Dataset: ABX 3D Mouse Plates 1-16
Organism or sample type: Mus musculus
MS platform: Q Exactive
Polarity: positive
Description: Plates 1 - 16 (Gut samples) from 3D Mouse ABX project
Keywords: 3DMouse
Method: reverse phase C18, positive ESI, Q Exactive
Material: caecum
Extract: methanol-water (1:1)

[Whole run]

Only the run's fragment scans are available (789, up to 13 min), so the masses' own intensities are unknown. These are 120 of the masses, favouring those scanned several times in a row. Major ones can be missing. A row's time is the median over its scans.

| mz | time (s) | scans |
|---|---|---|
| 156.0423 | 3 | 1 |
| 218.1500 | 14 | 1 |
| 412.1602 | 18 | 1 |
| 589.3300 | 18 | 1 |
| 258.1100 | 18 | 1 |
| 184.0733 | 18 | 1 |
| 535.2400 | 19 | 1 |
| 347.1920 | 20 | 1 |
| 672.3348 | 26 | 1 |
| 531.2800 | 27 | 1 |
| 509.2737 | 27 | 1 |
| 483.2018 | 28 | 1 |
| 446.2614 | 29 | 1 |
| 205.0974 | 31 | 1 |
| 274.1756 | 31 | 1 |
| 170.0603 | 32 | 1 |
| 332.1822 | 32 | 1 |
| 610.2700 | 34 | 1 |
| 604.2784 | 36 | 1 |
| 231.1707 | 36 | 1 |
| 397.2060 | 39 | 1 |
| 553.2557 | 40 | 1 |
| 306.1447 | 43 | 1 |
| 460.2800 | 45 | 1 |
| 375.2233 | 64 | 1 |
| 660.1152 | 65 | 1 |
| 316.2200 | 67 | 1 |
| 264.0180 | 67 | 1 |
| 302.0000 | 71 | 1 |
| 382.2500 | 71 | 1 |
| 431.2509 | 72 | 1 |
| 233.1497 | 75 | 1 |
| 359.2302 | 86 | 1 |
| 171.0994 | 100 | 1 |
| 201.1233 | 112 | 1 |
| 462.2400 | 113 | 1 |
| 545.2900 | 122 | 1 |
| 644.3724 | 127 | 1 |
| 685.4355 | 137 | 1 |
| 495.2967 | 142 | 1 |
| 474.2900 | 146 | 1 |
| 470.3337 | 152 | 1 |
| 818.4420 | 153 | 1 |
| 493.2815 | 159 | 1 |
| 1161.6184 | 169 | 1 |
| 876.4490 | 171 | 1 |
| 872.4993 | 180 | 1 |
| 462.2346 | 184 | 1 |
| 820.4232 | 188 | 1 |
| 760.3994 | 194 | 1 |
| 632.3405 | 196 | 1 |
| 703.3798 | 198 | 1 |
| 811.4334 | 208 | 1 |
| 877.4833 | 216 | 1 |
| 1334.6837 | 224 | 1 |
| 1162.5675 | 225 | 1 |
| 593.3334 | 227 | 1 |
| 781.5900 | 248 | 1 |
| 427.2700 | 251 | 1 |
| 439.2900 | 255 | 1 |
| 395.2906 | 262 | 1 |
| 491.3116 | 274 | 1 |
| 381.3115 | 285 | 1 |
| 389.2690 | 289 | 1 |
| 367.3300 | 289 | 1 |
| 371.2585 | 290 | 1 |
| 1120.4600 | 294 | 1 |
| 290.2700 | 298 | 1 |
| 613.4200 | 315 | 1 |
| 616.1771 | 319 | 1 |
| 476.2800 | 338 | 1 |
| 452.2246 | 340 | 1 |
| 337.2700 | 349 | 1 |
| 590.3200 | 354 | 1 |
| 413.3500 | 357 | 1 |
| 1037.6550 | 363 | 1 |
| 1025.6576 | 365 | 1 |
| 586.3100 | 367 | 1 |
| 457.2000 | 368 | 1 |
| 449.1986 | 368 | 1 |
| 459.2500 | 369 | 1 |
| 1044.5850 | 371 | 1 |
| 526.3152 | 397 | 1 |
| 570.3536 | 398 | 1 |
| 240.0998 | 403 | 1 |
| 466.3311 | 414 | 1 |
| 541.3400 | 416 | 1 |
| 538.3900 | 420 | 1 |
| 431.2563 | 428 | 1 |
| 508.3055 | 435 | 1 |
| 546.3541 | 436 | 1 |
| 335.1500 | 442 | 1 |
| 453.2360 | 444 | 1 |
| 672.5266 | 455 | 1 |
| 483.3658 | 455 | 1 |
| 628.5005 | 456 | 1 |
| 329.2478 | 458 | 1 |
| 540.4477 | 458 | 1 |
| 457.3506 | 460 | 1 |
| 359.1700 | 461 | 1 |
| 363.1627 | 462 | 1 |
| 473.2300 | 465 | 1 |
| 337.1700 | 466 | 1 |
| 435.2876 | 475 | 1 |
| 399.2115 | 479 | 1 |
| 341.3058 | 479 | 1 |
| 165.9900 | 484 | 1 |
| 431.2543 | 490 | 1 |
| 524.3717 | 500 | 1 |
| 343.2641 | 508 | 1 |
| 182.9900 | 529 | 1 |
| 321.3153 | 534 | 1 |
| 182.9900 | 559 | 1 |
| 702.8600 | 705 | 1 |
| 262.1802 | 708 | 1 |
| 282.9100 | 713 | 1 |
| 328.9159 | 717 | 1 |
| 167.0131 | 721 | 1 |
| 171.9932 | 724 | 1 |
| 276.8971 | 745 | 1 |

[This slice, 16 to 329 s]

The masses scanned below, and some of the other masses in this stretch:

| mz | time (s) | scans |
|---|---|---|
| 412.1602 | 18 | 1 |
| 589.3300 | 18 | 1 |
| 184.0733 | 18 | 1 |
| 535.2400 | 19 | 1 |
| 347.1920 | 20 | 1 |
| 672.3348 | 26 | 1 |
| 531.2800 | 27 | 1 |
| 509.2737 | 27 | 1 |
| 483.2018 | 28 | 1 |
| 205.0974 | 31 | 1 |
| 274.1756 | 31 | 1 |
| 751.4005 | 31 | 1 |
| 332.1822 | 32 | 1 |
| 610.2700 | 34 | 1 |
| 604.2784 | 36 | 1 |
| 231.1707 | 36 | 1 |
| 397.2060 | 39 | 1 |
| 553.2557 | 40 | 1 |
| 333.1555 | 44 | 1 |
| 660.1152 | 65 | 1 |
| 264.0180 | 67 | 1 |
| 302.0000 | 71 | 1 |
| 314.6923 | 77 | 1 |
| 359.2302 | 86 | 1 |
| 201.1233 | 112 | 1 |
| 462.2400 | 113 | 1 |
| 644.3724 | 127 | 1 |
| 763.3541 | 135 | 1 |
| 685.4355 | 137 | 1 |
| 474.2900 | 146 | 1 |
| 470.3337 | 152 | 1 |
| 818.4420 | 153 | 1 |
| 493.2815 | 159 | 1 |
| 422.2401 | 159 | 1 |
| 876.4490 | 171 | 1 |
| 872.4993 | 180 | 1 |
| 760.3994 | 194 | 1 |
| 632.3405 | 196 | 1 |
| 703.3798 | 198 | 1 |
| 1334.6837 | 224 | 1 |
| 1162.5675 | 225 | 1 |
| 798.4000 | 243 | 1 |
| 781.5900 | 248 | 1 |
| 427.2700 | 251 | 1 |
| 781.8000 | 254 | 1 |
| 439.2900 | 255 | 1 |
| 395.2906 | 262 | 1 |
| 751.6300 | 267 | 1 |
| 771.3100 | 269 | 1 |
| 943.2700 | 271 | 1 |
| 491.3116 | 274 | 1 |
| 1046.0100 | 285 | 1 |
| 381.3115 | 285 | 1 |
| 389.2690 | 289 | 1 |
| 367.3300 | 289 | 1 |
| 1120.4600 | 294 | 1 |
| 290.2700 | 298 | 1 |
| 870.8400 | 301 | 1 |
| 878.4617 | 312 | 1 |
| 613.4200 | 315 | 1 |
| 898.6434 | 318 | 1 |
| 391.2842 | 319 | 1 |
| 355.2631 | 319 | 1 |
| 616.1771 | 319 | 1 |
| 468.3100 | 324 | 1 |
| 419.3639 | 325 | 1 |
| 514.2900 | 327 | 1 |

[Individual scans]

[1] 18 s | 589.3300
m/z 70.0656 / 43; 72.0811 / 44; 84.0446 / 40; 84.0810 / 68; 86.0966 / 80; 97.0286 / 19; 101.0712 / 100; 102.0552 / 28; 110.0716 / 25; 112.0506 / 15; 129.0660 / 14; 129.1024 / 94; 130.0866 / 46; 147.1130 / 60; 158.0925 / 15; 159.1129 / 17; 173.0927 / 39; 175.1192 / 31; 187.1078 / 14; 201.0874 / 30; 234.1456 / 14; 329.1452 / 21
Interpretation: Tentative composition C24H45N8O9+. This ion alone may not settle the call.
Fragment ions: 70.0656 = C4H8N+ | 72.0811 = C4H10N+ | 84.0446 = C4H6NO+ | 84.0810 = C5H10N+ | 86.0966 = C5H12N+ | 97.0286 = C5H5O2+ | 101.0712 = C4H9N2O+ | 102.0552 = C4H8NO2+ | 110.0716 = C5H8N3+ | 112.0506 = C4H6N3O+ | 129.0660 = C5H9N2O2+ | 129.1024 = C6H13N2O+ | 130.0866 = C6H12NO2+ | 147.1130 = C6H15N2O2+ | 158.0925 = C6H12N3O2+ | 159.1129 = C7H15N2O2+ | 173.0927 = C7H13N2O3+ | 175.1192 = C6H15N4O2+ | 187.1078 = C8H15N2O3+ | 201.0874 = C8H13N2O4+ | 329.1452 = C13H21N4O6+

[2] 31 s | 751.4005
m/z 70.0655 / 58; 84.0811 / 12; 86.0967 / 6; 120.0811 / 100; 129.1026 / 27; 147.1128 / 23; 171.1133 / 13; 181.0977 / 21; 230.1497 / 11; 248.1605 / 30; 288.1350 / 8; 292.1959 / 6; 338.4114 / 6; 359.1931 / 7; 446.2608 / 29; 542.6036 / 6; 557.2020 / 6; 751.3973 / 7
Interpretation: Tentative composition C34H55N8O11+.
Fragment ions: 70.0655 = C4H8N+ | 84.0811 = C5H10N+ | 86.0967 = C5H12N+ | 120.0811 = C8H10N+ | 129.1026 = C6H13N2O+ | 147.1128 = C6H15N2O2+ | 171.1133 = C8H15N2O2+ | 181.0977 = C9H13N2O2+ | 230.1497 = C10H20N3O3+ | 248.1605 = C10H22N3O4+ | 288.1350 = C15H18N3O3+ | 751.3973 = C34H55N8O11+ (precursor)

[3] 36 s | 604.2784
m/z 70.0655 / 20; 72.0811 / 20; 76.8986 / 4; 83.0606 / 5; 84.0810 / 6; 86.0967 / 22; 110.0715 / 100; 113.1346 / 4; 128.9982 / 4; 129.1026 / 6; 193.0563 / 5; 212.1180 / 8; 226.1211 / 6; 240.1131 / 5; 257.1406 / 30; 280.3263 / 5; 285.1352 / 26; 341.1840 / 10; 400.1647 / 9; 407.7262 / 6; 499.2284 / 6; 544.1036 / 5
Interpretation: Fragments with one fitting formula: 129.1026 C6H13N2O+, 110.0715 C5H8N3+, 86.0967 C5H12N+, 84.0810 C5H10N+, 72.0811 C4H10N+, 70.0655 C4H8N+. No formula scored well. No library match.

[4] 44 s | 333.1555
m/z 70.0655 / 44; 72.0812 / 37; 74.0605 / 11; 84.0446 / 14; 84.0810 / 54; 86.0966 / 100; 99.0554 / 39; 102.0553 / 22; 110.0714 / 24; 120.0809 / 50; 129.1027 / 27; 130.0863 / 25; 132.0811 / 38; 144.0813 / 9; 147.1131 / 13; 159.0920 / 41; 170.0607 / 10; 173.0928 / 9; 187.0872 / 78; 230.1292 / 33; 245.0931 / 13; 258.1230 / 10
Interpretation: Likely CC(N)C(=O)NC(Cc1c[nH]c2ccccc12)C(=O)NCC(=O)O or a close isomer (C16H20N4O4, [M+H]+).
Fragment ions: 70.0655 = C4H8N+ | 72.0812 = C4H10N+ | 74.0605 = C3H8NO+ | 84.0446 = C4H6NO+ | 84.0810 = C5H10N+ | 86.0966 = C5H12N+ | 99.0554 = C4H7N2O+ | 102.0553 = C4H8NO2+ | 110.0714 = C5H8N3+ | 120.0809 = C8H10N+ | 129.1027 = C6H13N2O+ | 130.0863 = C6H12NO2+ | 132.0811 = C9H10N+ | 144.0813 = C10H10N+ | 147.1131 = C6H15N2O2+ | 159.0920 = C10H11N2+ | 170.0607 = C11H8NO+ | 173.0928 = C7H13N2O3+ | 187.0872 = C11H11N2O+ | 230.1292 = C13H16N3O+ | 245.0931 = C13H13N2O3+ loss of C3H8N2O | 258.1230 = C14H16N3O2+ loss of C2H5NO2

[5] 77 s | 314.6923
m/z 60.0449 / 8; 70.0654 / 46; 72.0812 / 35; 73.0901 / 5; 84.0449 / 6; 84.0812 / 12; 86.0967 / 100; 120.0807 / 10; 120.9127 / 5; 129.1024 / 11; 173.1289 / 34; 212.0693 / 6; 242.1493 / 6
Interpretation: Fragments with one fitting formula: 86.0967 C5H12N+, 84.0812 C5H10N+, 84.0449 C4H6NO+, 72.0812 C4H10N+, 70.0654 C4H8N+, 60.0449 C2H6NO+. No formula scored well. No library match.

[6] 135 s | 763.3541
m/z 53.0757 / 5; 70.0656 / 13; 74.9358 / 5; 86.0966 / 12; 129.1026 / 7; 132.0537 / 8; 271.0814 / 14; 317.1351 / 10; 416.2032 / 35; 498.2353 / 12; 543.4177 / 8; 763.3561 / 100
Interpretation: Likely formula C31H52N10O9S ([M+Na]+, ion C31H52N10NaO9S+). Likely class: Carboxylic acids and derivatives. This ion alone may not settle the call.
Fragment ions: 70.0656 = C4H8N+ | 86.0966 = C5H12N+ | 129.1026 = C6H13N2O+ | 132.0537 = C5H7N3Na+ | 763.3561 = C31H52N10NaO9S+ (precursor)

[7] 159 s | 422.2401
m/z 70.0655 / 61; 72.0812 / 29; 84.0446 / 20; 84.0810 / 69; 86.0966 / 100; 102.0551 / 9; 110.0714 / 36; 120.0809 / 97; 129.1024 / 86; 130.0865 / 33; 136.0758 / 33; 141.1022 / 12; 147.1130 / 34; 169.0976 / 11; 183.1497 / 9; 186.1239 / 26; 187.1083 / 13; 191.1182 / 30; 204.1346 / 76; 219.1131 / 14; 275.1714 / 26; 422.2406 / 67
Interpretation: Likely formula C20H31N5O5 ([M+H]+, ion C20H32N5O5+).
Fragment ions: 70.0655 = C4H8N+ | 72.0812 = C4H10N+ | 84.0446 = C4H6NO+ | 84.0810 = C5H10N+ | 86.0966 = C5H12N+ | 102.0551 = C4H8NO2+ | 110.0714 = C5H8N3+ | 120.0809 = C8H10N+ | 129.1024 = C6H13N2O+ | 130.0865 = C6H12NO2+ | 136.0758 = C8H10NO+ | 141.1022 = C7H13N2O+ | 147.1130 = C6H15N2O2+ | 169.0976 = C8H13N2O2+ | 183.1497 = C10H19N2O+ | 186.1239 = C8H16N3O2+ | 187.1083 = C8H15N2O3+ | 191.1182 = C11H15N2O+ | 204.1346 = C8H18N3O3+ | 219.1131 = C12H15N2O2+ | 275.1714 = C11H23N4O4+ | 422.2406 = C20H32N5O5+ (precursor)

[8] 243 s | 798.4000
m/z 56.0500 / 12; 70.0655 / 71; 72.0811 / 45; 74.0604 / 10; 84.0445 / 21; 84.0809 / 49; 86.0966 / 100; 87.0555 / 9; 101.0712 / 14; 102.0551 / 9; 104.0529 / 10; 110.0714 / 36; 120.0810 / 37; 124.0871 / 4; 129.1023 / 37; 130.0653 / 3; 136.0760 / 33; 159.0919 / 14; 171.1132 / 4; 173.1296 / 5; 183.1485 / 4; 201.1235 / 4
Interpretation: Fragments with one fitting formula: 159.0919 C10H11N2+, 136.0760 C8H10NO+, 120.0810 C8H10N+, 110.0714 C5H8N3+, 102.0551 C4H8NO2+, 101.0712 C4H9N2O+, 87.0555 C3H7N2O+, 86.0966 C5H12N+, 84.0809 C5H10N+, 84.0445 C4H6NO+, 74.0604 C3H8NO+, 72.0811 C4H10N+, 70.0655 C4H8N+, 56.0500 C3H6N+. No formula scored well. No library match.

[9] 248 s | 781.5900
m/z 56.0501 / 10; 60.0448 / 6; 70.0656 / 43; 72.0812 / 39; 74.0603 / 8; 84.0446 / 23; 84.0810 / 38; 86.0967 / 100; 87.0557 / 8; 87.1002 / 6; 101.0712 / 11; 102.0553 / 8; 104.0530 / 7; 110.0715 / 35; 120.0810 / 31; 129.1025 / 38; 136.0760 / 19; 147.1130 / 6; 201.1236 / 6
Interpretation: Fragments with one fitting formula: 147.1130 C6H15N2O2+, 136.0760 C8H10NO+, 129.1025 C6H13N2O+, 120.0810 C8H10N+, 110.0715 C5H8N3+, 102.0553 C4H8NO2+, 101.0712 C4H9N2O+, 87.0557 C3H7N2O+, 86.0967 C5H12N+, 84.0810 C5H10N+, 84.0446 C4H6NO+, 74.0603 C3H8NO+, 72.0812 C4H10N+, 70.0656 C4H8N+, 60.0448 C2H6NO+, 56.0501 C3H6N+. No formula scored well. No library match.

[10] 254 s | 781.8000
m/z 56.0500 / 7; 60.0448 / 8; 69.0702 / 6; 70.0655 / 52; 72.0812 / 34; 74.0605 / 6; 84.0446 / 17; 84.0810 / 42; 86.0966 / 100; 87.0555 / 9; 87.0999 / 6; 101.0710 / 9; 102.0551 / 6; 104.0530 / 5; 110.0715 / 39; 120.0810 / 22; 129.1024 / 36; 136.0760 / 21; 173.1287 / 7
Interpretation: Fragments with one fitting formula: 136.0760 C8H10NO+, 120.0810 C8H10N+, 110.0715 C5H8N3+, 102.0551 C4H8NO2+, 101.0710 C4H9N2O+, 87.0555 C3H7N2O+, 86.0966 C5H12N+, 84.0810 C5H10N+, 84.0446 C4H6NO+, 74.0605 C3H8NO+, 72.0812 C4H10N+, 70.0655 C4H8N+, 69.0702 C5H9+, 60.0448 C2H6NO+, 56.0500 C3H6N+. No formula scored well. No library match.

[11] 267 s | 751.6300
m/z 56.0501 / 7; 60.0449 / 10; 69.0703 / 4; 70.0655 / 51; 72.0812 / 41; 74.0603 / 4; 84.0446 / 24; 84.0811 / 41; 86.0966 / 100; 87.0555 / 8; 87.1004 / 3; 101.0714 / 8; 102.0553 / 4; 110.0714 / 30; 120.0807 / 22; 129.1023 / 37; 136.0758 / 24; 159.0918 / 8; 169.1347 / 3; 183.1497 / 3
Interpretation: Fragments with one fitting formula: 159.0918 C10H11N2+, 120.0807 C8H10N+, 110.0714 C5H8N3+, 101.0714 C4H9N2O+, 87.0555 C3H7N2O+, 86.0966 C5H12N+, 84.0811 C5H10N+, 84.0446 C4H6NO+, 72.0812 C4H10N+, 70.0655 C4H8N+, 60.0449 C2H6NO+, 56.0501 C3H6N+. No formula scored well. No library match.

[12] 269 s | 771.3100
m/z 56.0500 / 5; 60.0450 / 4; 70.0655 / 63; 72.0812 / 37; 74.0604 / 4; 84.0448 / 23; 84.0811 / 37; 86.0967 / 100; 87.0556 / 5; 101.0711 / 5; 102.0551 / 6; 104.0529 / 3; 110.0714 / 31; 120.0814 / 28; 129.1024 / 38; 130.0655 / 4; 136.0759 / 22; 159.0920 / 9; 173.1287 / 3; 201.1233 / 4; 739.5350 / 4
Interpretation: Fragments with one fitting formula: 159.0920 C10H11N2+, 136.0759 C8H10NO+, 120.0814 C8H10N+, 110.0714 C5H8N3+, 102.0551 C4H8NO2+, 86.0967 C5H12N+, 84.0811 C5H10N+, 84.0448 C4H6NO+, 72.0812 C4H10N+, 70.0655 C4H8N+. No formula scored well. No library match.

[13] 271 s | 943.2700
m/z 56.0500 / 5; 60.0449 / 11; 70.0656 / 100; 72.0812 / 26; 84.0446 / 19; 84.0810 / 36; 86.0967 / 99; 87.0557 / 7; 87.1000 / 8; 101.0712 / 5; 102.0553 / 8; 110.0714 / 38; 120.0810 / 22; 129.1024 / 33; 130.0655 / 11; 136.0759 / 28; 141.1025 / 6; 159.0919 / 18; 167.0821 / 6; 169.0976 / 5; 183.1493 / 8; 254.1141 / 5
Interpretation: Fragments with one fitting formula: 169.0976 C8H13N2O2+, 167.0821 C8H11N2O2+, 159.0919 C10H11N2+, 141.1025 C7H13N2O+, 136.0759 C8H10NO+, 130.0655 C9H8N+, 129.1024 C6H13N2O+, 120.0810 C8H10N+, 110.0714 C5H8N3+, 102.0553 C4H8NO2+, 101.0712 C4H9N2O+, 87.0557 C3H7N2O+, 86.0967 C5H12N+, 84.0810 C5H10N+, 84.0446 C4H6NO+, 72.0812 C4H10N+, 70.0656 C4H8N+, 60.0449 C2H6NO+, 56.0500 C3H6N+. No formula scored well. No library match.

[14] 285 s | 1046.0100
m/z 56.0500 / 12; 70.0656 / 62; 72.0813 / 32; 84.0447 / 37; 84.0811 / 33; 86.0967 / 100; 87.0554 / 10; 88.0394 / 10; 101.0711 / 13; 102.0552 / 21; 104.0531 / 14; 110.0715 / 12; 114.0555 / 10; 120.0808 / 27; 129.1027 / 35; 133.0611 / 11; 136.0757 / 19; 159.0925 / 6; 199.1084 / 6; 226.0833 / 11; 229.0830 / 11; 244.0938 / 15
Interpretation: Fragments with one fitting formula: 129.1027 C6H13N2O+, 120.0808 C8H10N+, 114.0555 C5H8NO2+, 110.0715 C5H8N3+, 102.0552 C4H8NO2+, 101.0711 C4H9N2O+, 88.0394 C3H6NO2+, 87.0554 C3H7N2O+, 86.0967 C5H12N+, 84.0811 C5H10N+, 84.0447 C4H6NO+, 72.0813 C4H10N+, 70.0656 C4H8N+, 56.0500 C3H6N+. No formula scored well. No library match.

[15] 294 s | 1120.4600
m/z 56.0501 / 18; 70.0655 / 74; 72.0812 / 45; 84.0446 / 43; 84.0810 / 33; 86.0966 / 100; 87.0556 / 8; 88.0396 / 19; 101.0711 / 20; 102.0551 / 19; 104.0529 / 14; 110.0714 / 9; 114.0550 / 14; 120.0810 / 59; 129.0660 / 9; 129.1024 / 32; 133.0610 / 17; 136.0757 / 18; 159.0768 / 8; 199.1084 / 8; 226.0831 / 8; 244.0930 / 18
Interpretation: Fragments with one fitting formula: 159.0768 C6H11N2O3+, 129.0660 C5H9N2O2+, 120.0810 C8H10N+, 114.0550 C5H8NO2+, 110.0714 C5H8N3+, 102.0551 C4H8NO2+, 101.0711 C4H9N2O+, 88.0396 C3H6NO2+, 87.0556 C3H7N2O+, 86.0966 C5H12N+, 84.0810 C5H10N+, 84.0446 C4H6NO+, 72.0812 C4H10N+, 70.0655 C4H8N+, 56.0501 C3H6N+. No formula scored well. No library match.

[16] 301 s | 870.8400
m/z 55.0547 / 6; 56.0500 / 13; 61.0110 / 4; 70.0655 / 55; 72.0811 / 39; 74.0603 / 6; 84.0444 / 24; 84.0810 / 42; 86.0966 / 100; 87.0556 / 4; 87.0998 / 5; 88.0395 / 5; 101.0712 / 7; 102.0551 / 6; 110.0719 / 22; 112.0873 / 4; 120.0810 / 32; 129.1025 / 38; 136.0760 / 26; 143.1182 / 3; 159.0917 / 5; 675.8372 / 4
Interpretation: Fragments with one fitting formula: 136.0760 C8H10NO+, 129.1025 C6H13N2O+, 120.0810 C8H10N+, 102.0551 C4H8NO2+, 101.0712 C4H9N2O+, 88.0395 C3H6NO2+, 86.0966 C5H12N+, 84.0810 C5H10N+, 84.0444 C4H6NO+, 74.0603 C3H8NO+, 72.0811 C4H10N+, 70.0655 C4H8N+, 56.0500 C3H6N+, 55.0547 C4H7+. No formula scored well. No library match.

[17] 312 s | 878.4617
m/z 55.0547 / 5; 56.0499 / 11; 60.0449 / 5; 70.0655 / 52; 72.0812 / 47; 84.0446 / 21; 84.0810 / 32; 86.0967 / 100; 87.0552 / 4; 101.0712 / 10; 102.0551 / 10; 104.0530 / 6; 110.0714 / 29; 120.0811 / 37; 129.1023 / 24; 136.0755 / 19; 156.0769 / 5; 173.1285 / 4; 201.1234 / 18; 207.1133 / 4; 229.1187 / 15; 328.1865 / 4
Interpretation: Fragments with one fitting formula: 156.0769 C6H10N3O2+, 120.0811 C8H10N+, 110.0714 C5H8N3+, 102.0551 C4H8NO2+, 101.0712 C4H9N2O+, 86.0967 C5H12N+, 84.0810 C5H10N+, 84.0446 C4H6NO+, 72.0812 C4H10N+, 70.0655 C4H8N+, 56.0499 C3H6N+, 55.0547 C4H7+. No formula scored well. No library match.

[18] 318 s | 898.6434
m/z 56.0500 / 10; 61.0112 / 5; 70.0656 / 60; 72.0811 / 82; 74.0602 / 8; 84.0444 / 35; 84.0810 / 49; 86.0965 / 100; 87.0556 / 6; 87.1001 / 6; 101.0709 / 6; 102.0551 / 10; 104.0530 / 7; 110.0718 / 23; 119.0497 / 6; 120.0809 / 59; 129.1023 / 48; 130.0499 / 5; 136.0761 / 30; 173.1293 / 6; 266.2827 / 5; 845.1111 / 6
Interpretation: Fragments with one fitting formula: 136.0761 C8H10NO+, 130.0499 C5H8NO3+, 120.0809 C8H10N+, 102.0551 C4H8NO2+, 101.0709 C4H9N2O+, 87.0556 C3H7N2O+, 86.0965 C5H12N+, 84.0810 C5H10N+, 84.0444 C4H6NO+, 74.0602 C3H8NO+, 72.0811 C4H10N+, 70.0656 C4H8N+, 56.0500 C3H6N+. No formula scored well. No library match.

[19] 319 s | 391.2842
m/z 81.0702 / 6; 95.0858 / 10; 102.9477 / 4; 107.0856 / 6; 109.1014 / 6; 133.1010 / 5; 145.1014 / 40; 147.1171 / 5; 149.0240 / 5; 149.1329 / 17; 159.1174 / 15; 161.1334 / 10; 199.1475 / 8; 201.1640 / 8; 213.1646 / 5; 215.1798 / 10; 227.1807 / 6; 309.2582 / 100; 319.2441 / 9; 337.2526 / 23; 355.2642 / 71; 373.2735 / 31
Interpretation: [M+H]+ of 12-Ketolithocholic acid (C24H38O4); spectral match. CC(CCC(=O)O)C1CCC2C3CCC4CC(O)CCC4(C)C3CC(=O)C12C Isomers are not excluded. Class: Steroids and steroid derivatives.
Fragment ions: 81.0702 = C6H9+ | 95.0858 = C7H11+ | 107.0856 = C8H11+ | 109.1014 = C8H13+ | 133.1010 = C10H13+ | 145.1014 = C11H13+ | 147.1171 = C11H15+ | 149.0240 = C8H5O3+ | 149.1329 = C11H17+ | 159.1174 = C12H15+ | 161.1334 = C12H17+ | 199.1475 = C15H19+ | 201.1640 = C15H21+ | 213.1646 = C16H21+ | 215.1798 = C16H23+ | 227.1807 = C17H23+ | 309.2582 = C23H33+ | 319.2441 = C24H31+ | 337.2526 = C24H33O+ loss of 3 H2O | 355.2642 = C24H35O2+ loss of 2 H2O | 373.2735 = C24H37O3+ loss of H2O

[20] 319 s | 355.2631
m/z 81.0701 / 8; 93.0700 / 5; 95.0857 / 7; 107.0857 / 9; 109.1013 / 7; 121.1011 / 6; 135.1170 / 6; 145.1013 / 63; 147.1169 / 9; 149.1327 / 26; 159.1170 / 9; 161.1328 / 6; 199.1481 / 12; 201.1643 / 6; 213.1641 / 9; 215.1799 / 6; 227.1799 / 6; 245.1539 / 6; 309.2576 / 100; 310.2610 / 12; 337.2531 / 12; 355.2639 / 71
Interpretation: Comes out with scan 19, and the two masses fit one molecule, C24H38O4, as [M+H]+ there and [M+H-2H2O]+ here. So this ion is probably C24H35O2+.
Fragment ions: 81.0701 = C6H9+ | 93.0700 = C7H9+ | 95.0857 = C7H11+ | 107.0857 = C8H11+ | 109.1013 = C8H13+ | 121.1011 = C9H13+ | 135.1170 = C10H15+ | 145.1013 = C11H13+ | 147.1169 = C11H15+ | 149.1327 = C11H17+ | 159.1170 = C12H15+ | 161.1328 = C12H17+ | 199.1481 = C15H19+ | 201.1643 = C15H21+ | 213.1641 = C16H21+ | 215.1799 = C16H23+ | 227.1799 = C17H23+ | 245.1539 = C16H21O2+ | 309.2576 = C23H33+ loss of CH2O2 | 337.2531 = C24H33O+ loss of H2O | 355.2639 = C24H35O2+ (precursor)

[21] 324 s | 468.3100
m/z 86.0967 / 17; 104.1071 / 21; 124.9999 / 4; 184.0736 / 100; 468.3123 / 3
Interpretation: lysophosphatidylcholine; LPC 14:0; C22H46NO7P; [M+H]+. The spectrum gives chain length, not branching or attachment site.
Fragment ions: 86.0967 = C5H12N+ | 104.1071 = C5H14NO+ | 184.0736 = C5H15NO4P+ | 468.3123 = C22H47NO7P+ (precursor)

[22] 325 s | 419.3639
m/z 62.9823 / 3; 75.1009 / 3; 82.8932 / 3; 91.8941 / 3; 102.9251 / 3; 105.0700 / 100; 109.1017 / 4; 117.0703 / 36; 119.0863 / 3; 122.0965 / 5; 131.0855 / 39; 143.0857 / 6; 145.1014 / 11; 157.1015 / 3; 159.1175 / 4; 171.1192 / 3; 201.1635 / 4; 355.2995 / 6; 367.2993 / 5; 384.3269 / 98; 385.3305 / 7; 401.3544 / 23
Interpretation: Likely formula C26H46N2O2 ([M+H]+, ion C26H47N2O2+).
Fragment ions: 105.0700 = C8H9+ | 109.1017 = C8H13+ | 117.0703 = C9H9+ | 122.0965 = C8H12N+ | 131.0855 = C10H11+ | 143.0857 = C11H11+ | 145.1014 = C11H13+ | 355.2995 = C25H39O+ | 384.3269 = C26H42NO+ loss of H2O + NH3 | 401.3544 = C26H45N2O+ loss of H2O

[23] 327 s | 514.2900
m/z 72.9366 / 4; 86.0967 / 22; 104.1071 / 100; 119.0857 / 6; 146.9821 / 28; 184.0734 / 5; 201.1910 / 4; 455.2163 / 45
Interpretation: [M+Na]+ of LPC 16:2, C24H46NO7P.
Fragment ions: 86.0967 = C5H12N+ | 104.1071 = C5H14NO+ | 119.0857 = C9H11+ | 146.9821 = C2H5NaO4P+ | 455.2163 = C21H37NaO7P+ loss of C3H9N

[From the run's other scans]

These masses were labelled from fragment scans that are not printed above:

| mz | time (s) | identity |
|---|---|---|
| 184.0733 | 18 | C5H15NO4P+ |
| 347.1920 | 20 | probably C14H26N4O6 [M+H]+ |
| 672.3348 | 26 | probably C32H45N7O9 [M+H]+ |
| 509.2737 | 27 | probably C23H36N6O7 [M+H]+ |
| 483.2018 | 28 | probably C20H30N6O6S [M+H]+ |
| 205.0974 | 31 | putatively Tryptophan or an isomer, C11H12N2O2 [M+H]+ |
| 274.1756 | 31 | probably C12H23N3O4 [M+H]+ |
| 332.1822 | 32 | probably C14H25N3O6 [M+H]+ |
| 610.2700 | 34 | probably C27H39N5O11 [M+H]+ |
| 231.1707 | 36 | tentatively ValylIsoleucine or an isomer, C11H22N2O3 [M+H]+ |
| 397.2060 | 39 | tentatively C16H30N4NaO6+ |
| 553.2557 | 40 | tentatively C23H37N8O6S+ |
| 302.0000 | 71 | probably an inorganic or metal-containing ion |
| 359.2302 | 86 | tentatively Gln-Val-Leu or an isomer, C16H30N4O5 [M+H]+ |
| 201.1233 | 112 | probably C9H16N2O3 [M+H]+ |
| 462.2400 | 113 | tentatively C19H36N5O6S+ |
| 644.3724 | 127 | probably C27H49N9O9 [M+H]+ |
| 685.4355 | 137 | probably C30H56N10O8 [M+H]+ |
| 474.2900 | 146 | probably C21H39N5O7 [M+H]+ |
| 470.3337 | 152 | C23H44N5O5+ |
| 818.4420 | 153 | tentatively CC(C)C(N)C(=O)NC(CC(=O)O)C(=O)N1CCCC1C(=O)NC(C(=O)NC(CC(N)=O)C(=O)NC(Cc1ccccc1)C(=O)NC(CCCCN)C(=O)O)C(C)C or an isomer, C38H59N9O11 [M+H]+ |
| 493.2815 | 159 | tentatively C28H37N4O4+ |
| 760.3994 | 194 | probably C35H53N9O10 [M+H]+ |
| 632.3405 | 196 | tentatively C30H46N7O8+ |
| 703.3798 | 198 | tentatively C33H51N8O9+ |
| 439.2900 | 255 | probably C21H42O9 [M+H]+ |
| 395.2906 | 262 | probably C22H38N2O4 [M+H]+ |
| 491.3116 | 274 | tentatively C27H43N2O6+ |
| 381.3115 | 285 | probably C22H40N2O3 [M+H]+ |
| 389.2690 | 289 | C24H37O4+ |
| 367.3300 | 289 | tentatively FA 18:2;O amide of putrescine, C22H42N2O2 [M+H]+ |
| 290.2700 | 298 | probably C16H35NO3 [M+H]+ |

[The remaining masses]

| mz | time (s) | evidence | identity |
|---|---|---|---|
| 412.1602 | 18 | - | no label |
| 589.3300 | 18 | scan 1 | tentatively C24H45N8O9+ |
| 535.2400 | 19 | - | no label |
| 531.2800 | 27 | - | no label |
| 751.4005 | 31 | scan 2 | tentatively C34H55N8O11+ |
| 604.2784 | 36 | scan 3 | no label |
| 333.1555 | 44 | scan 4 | likely CC(N)C(=O)NC(Cc1c[nH]c2ccccc12)C(=O)NCC(=O)O or an isomer, C16H20N4O4 [M+H]+ |
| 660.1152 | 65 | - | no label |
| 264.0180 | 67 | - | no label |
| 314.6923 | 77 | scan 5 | no label |
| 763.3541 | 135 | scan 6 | probably C31H52N10O9S [M+Na]+ |
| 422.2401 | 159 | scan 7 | probably C20H31N5O5 [M+H]+ |
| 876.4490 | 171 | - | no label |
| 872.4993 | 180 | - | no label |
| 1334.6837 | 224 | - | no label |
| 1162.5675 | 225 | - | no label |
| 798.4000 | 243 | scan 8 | no label |
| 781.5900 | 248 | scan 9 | no label |
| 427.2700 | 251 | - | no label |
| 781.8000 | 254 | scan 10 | no label |
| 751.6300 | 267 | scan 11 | no label |
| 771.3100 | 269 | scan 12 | no label |
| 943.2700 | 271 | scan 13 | no label |
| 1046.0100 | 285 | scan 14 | no label |
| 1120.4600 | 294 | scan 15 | no label |
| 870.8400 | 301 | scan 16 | no label |
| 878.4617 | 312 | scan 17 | no label |
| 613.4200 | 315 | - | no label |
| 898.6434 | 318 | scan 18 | no label |
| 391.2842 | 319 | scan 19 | putatively 12-Ketolithocholic acid, C24H38O4 [M+H]+ |
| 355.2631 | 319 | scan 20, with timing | probably [M+H-2H2O]+ of the molecule that gives 391.2842 (putatively 12-Ketolithocholic acid) |
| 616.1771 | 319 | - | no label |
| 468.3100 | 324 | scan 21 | LPC 14:0, C22H46NO7P [M+H]+ |
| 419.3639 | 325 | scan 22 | probably C26H46N2O2 [M+H]+ |
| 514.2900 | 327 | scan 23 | LPC 16:2, C24H46NO7P [M+Na]+ |

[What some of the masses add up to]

- At 319 s, 2 masses probably come from one molecule, putatively 12-Ketolithocholic acid (C24H38O4): 391.2842 [M+H]+ and 355.2631 [M+H-2H2O]+.